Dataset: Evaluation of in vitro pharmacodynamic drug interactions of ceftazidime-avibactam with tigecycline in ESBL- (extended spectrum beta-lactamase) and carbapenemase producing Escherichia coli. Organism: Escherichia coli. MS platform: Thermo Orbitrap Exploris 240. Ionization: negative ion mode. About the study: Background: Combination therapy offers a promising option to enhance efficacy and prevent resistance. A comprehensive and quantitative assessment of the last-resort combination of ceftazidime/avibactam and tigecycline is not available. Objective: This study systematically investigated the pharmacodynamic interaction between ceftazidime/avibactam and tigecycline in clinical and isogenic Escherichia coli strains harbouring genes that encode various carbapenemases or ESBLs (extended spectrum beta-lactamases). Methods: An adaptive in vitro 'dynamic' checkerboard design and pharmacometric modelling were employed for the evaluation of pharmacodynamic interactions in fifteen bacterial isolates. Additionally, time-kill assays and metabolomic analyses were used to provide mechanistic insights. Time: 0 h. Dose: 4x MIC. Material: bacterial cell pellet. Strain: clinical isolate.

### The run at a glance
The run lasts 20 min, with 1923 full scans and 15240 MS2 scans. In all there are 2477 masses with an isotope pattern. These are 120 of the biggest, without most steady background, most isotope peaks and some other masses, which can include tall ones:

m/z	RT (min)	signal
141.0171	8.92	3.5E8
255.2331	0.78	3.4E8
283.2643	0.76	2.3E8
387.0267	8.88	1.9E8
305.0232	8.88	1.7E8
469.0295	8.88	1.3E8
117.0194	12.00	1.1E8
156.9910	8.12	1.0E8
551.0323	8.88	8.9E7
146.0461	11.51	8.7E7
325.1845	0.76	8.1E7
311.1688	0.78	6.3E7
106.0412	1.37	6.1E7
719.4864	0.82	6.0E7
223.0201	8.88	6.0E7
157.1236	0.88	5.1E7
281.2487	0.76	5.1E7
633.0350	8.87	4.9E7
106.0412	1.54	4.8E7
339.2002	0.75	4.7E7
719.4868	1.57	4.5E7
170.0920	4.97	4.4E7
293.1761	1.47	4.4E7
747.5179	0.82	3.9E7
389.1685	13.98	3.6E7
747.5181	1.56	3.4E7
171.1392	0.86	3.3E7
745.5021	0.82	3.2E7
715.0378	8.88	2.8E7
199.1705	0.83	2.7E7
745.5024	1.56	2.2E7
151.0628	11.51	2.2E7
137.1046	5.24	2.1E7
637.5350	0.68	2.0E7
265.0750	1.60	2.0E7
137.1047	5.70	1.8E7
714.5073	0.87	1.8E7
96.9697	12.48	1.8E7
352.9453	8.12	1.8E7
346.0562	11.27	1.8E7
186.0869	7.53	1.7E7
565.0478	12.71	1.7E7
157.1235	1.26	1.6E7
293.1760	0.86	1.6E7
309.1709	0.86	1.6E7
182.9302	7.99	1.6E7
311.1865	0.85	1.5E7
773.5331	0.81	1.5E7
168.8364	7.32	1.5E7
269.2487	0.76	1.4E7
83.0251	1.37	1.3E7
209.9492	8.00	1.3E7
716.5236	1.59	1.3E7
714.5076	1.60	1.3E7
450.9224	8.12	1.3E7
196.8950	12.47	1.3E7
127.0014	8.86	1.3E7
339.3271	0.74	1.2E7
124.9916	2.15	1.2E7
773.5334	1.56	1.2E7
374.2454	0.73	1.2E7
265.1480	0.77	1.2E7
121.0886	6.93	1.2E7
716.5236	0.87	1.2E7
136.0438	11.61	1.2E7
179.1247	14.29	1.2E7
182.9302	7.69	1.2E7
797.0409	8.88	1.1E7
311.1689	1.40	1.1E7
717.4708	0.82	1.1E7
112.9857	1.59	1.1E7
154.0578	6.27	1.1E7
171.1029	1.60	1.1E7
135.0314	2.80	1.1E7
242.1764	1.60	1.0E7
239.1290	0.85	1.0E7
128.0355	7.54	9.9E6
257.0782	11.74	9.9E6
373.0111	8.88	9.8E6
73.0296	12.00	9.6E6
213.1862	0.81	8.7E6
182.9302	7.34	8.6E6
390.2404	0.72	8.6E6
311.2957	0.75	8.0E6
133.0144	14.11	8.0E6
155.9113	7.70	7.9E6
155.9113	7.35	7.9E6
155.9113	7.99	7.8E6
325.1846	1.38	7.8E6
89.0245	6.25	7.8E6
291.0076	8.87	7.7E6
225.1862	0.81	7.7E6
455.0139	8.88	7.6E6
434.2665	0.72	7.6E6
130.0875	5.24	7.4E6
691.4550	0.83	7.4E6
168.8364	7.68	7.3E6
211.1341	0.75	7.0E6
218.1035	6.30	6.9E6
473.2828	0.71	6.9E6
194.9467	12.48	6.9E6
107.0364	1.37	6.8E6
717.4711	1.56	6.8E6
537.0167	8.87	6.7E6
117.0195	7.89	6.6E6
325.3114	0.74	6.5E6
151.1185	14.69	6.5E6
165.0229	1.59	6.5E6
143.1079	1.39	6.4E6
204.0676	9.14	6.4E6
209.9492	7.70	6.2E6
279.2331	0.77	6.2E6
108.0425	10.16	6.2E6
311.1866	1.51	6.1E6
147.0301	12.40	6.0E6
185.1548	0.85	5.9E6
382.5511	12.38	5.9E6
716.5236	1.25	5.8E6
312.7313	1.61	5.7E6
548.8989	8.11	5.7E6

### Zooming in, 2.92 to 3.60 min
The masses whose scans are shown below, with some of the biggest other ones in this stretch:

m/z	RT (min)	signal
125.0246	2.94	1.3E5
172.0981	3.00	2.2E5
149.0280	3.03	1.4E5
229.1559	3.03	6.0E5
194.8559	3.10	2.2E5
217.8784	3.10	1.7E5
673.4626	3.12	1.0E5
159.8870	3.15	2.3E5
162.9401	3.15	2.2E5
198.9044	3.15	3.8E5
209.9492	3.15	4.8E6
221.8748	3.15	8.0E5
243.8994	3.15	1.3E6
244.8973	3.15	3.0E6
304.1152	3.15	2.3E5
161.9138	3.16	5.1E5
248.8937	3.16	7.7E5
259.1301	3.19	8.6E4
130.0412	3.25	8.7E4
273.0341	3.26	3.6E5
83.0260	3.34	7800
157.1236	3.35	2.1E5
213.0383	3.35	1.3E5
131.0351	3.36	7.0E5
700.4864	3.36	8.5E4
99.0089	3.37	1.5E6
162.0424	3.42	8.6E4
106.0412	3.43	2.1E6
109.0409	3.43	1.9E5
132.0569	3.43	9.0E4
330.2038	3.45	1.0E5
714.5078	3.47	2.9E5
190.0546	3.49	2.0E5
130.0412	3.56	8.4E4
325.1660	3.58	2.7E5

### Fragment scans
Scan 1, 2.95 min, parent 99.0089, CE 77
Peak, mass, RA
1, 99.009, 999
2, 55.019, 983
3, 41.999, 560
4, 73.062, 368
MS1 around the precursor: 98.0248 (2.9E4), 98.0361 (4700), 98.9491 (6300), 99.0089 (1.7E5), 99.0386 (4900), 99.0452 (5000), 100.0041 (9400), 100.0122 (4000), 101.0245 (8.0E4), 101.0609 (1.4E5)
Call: C4H3O3-; most likely C4H4O3 as [M-H]-. No structure assigned. Estimated probability 0.86.
Peak assignments: 55.019: C3H3O- (loss of CO2); 99.009: precursor

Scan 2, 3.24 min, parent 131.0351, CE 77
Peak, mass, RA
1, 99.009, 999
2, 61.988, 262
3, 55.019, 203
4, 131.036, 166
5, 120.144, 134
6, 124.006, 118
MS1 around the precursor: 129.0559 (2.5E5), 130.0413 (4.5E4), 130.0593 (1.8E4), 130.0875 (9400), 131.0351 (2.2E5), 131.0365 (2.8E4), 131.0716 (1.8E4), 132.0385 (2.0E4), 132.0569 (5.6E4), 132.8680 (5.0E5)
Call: Composition C5H7O4-; not identified further. Estimated probability 1.00.
Peak assignments: 55.019: C3H3O- (loss of C2H4O3); 99.009: C4H3O3- (loss of CH4O); 131.036: precursor

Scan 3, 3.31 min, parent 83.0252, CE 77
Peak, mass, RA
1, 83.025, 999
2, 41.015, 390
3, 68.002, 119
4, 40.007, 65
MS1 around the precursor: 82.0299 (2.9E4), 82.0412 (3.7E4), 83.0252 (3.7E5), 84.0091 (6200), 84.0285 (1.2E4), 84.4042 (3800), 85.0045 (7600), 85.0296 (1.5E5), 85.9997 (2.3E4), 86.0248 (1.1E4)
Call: C3H3N2O-; most likely C3H4N2O as [M-H]-. No structure assigned. Estimated probability 0.99.
Peak assignments: 68.002: C2N2O-•; 83.025: precursor
Structure candidates for C3H4N2O [M-H]-, most likely first: N-cyanoacetamide, CC(=O)NC#N 0.43; other 0.57

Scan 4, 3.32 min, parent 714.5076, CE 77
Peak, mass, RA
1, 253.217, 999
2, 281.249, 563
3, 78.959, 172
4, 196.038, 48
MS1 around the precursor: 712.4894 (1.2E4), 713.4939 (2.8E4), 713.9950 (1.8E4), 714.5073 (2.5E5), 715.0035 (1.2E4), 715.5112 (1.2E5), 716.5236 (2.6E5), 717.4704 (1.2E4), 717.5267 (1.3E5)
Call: Lipid: PE 16:1_18:1 (C39H74NO8P, [M-H]-).
Peak assignments: 78.959: O3P-; 196.038: C5H11NO5P-; 253.217: C16H29O2-; 281.249: C18H33O2-

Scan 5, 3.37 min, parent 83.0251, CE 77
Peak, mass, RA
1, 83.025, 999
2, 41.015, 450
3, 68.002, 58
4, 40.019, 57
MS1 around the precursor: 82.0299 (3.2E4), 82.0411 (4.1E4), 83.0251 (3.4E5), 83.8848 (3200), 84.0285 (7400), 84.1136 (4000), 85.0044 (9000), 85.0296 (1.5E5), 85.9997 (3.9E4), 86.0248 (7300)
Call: C3H3N2O-; most likely C3H4N2O as [M-H]-. No structure assigned. Estimated probability 0.96.
Peak assignments: 40.019: C2H2N- (loss of HNCO); 68.002: C2N2O-•; 83.025: precursor
Structure candidates for C3H4N2O [M-H]-, most likely first: N-cyanoacetamide, CC(=O)NC#N 0.43; other 0.57

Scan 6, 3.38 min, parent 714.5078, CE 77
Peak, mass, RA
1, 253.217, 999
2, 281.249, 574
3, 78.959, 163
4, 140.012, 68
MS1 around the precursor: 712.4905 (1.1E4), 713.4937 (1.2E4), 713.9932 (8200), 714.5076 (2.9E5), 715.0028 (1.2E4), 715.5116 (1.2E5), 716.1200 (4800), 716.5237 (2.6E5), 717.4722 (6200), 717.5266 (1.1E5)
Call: Lipid: PE 16:1_18:1 (C39H74NO8P, [M-H]-).
Peak assignments: 78.959: O3P-; 140.012: C2H7NO4P-; 253.217: C16H29O2-; 281.249: C18H33O2-

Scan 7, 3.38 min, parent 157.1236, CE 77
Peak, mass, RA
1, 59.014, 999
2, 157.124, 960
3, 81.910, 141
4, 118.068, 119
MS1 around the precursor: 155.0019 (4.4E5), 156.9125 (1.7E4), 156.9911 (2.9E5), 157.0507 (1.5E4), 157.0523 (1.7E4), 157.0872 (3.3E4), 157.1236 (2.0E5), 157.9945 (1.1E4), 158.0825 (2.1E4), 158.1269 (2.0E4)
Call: C9H17O2-; most likely C9H18O2 as [M-H]-. No structure assigned. Estimated probability 0.94.
Peak assignments: 59.014: C2H3O2- (loss of C7H14); 157.124: precursor
Structure candidates for C9H18O2 [M-H]-, most likely first: Heptyl acetate, CCCCCCCOC(C)=O 0.28; other 0.72

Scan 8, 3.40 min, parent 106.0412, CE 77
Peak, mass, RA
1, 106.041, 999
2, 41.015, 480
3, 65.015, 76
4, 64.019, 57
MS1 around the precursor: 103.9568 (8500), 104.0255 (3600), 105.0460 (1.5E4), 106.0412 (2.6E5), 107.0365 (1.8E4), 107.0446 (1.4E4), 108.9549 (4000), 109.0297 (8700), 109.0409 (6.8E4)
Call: C5H4N3-; most likely C5H5N3 as [M-H]-. No structure assigned. Estimated probability 0.90.
Peak assignments: 64.019: C4H2N- (loss of CH2N2); 65.015: C3HN2- (loss of C2H3N); 106.041: precursor
Structure candidates for C5H5N3 [M-H]-, most likely first: 5-ethynyl-1H-imidazol-2-amine, C#Cc1cnc(N)[nH]1 0.11; CC(CC#N)=NC#N (in silico) 0.04; other 0.85

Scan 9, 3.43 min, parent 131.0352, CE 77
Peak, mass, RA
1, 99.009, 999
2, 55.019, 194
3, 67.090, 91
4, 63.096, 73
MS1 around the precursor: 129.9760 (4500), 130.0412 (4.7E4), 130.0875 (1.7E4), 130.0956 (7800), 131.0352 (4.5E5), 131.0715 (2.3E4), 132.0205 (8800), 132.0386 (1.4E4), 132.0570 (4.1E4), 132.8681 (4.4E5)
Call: Composition C5H7O4-; not identified further. Estimated probability 0.99.
Peak assignments: 55.019: C3H3O- (loss of C2H4O3); 99.009: C4H3O3- (loss of CH4O)

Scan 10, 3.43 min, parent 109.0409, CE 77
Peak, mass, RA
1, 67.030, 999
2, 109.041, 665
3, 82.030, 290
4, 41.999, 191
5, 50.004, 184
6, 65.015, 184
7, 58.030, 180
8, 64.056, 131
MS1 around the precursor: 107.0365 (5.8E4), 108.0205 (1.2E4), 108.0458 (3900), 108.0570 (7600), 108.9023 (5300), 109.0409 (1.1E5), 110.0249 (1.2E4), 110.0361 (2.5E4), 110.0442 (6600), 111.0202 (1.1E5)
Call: Composition C5H5N2O-; not identified further. Estimated probability 1.00.
Peak assignments: 41.999: CNO- (loss of C4H5N); 50.004: C3N- (loss of C2H5NO); 65.015: C3HN2- (loss of C2H4O); 67.030: C3H3N2- (loss of C2H2O); 82.030: C4H4NO- (loss of HCN); 109.041: precursor

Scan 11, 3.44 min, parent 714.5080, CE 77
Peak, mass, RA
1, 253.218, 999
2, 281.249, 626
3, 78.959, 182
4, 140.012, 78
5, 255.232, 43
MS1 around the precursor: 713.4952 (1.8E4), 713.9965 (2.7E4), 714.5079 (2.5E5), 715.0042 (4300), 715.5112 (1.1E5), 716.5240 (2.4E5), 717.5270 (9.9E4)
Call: Lipid: PE 16:1_18:1 (C39H74NO8P, [M-H]-).
Peak assignments: 78.959: O3P-; 140.012: C2H7NO4P-; 253.218: C16H29O2-; 255.232: C16H31O2-; 281.249: C18H33O2-

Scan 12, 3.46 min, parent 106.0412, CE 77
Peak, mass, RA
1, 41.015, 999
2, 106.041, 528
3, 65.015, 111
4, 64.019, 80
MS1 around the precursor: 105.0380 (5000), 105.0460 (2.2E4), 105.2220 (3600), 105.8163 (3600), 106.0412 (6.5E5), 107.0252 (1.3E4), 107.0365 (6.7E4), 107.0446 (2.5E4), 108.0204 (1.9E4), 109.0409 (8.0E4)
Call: C5H4N3-; most likely C5H5N3 as [M-H]-. No structure assigned. Estimated probability 0.90.
Peak assignments: 64.019: C4H2N- (loss of CH2N2); 65.015: C3HN2- (loss of C2H3N); 106.041: precursor
Structure candidates for C5H5N3 [M-H]-, most likely first: 5-ethynyl-1H-imidazol-2-amine, C#Cc1cnc(N)[nH]1 0.11; CC(CC#N)=NC#N (in silico) 0.04; other 0.85

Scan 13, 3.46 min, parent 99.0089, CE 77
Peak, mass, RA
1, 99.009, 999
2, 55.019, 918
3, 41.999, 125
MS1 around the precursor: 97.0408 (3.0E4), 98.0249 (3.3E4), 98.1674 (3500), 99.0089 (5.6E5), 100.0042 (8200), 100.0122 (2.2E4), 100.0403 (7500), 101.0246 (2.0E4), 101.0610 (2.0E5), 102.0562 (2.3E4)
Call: C4H3O3-; most likely C4H4O3 as [M-H]-. No structure assigned. Estimated probability 0.99.
Peak assignments: 55.019: C3H3O- (loss of CO2); 99.009: precursor
Structure candidates for C4H4O3 [M-H]-, most likely first: Succinic anhydride, O=C1CCC(=O)O1 0.17; 4-oxobut-3-enoic acid, O=C=CCC(=O)O 0.05; 3-methyloxirene-2-carboxylic acid, CC1=C(C(=O)O)O1 0.04; 2H-oxete-3-carboxylic acid, O=C(O)C1=COC1 0.04; other 0.70

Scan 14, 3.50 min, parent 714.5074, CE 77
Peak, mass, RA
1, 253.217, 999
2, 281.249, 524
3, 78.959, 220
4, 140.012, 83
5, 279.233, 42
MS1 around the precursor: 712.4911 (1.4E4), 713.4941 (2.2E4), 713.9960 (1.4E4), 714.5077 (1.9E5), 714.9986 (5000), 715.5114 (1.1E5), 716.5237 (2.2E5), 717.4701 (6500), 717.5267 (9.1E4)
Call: PE 16:1_18:1, C39H74NO8P, [M-H]-; phosphatidylethanolamine by its class-specific fragments.
Peak assignments: 78.959: O3P-; 140.012: C2H7NO4P-; 253.217: C16H29O2-; 279.233: C18H31O2-; 281.249: C18H33O2-

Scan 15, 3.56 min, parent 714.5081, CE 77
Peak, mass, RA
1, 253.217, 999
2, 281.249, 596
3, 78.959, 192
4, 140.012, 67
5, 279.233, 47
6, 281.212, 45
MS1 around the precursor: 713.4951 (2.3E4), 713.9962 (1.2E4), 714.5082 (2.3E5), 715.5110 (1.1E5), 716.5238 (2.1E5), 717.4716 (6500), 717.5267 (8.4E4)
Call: Level 3: PE 16:1_18:1 | C39H74NO8P | [M-H]-.
Peak assignments: 78.959: O3P-; 140.012: C2H7NO4P-; 253.217: C16H29O2-; 279.233: C18H31O2-; 281.212: C17H29O3-; 281.249: C18H33O2-

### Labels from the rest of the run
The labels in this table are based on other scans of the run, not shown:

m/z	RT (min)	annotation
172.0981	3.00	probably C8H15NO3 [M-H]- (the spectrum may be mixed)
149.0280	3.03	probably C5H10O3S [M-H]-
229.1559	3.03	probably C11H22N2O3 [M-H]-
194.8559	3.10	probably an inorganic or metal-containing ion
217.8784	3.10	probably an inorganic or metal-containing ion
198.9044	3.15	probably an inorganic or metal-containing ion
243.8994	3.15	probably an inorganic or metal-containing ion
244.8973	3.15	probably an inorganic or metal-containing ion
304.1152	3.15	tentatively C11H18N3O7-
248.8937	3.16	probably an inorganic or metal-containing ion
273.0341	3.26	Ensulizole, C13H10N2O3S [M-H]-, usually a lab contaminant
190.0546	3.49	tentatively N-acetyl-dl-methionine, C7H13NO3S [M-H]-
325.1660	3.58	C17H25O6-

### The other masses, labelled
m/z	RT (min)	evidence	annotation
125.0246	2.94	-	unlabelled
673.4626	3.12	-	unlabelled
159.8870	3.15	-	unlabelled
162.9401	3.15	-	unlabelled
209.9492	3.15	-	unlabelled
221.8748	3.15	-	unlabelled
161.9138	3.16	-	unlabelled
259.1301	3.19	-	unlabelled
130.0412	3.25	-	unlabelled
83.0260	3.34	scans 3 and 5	probably C3H4N2O [M-H]-
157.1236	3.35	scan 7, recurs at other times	probably C9H18O2 [M-H]- (perhaps background, or a peak's tail)
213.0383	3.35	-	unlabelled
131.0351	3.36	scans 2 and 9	C5H7O4-
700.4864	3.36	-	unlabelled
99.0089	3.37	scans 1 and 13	probably C4H4O3 [M-H]-
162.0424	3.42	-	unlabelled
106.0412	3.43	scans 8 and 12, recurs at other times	probably C5H5N3 [M-H]- (perhaps background, or a peak's tail)
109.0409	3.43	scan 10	C5H5N2O-
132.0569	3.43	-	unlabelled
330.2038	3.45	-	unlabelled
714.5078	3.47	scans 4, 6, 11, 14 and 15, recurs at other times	PE 16:1_18:1, C39H74NO8P [M-H]- (perhaps background, or a peak's tail)
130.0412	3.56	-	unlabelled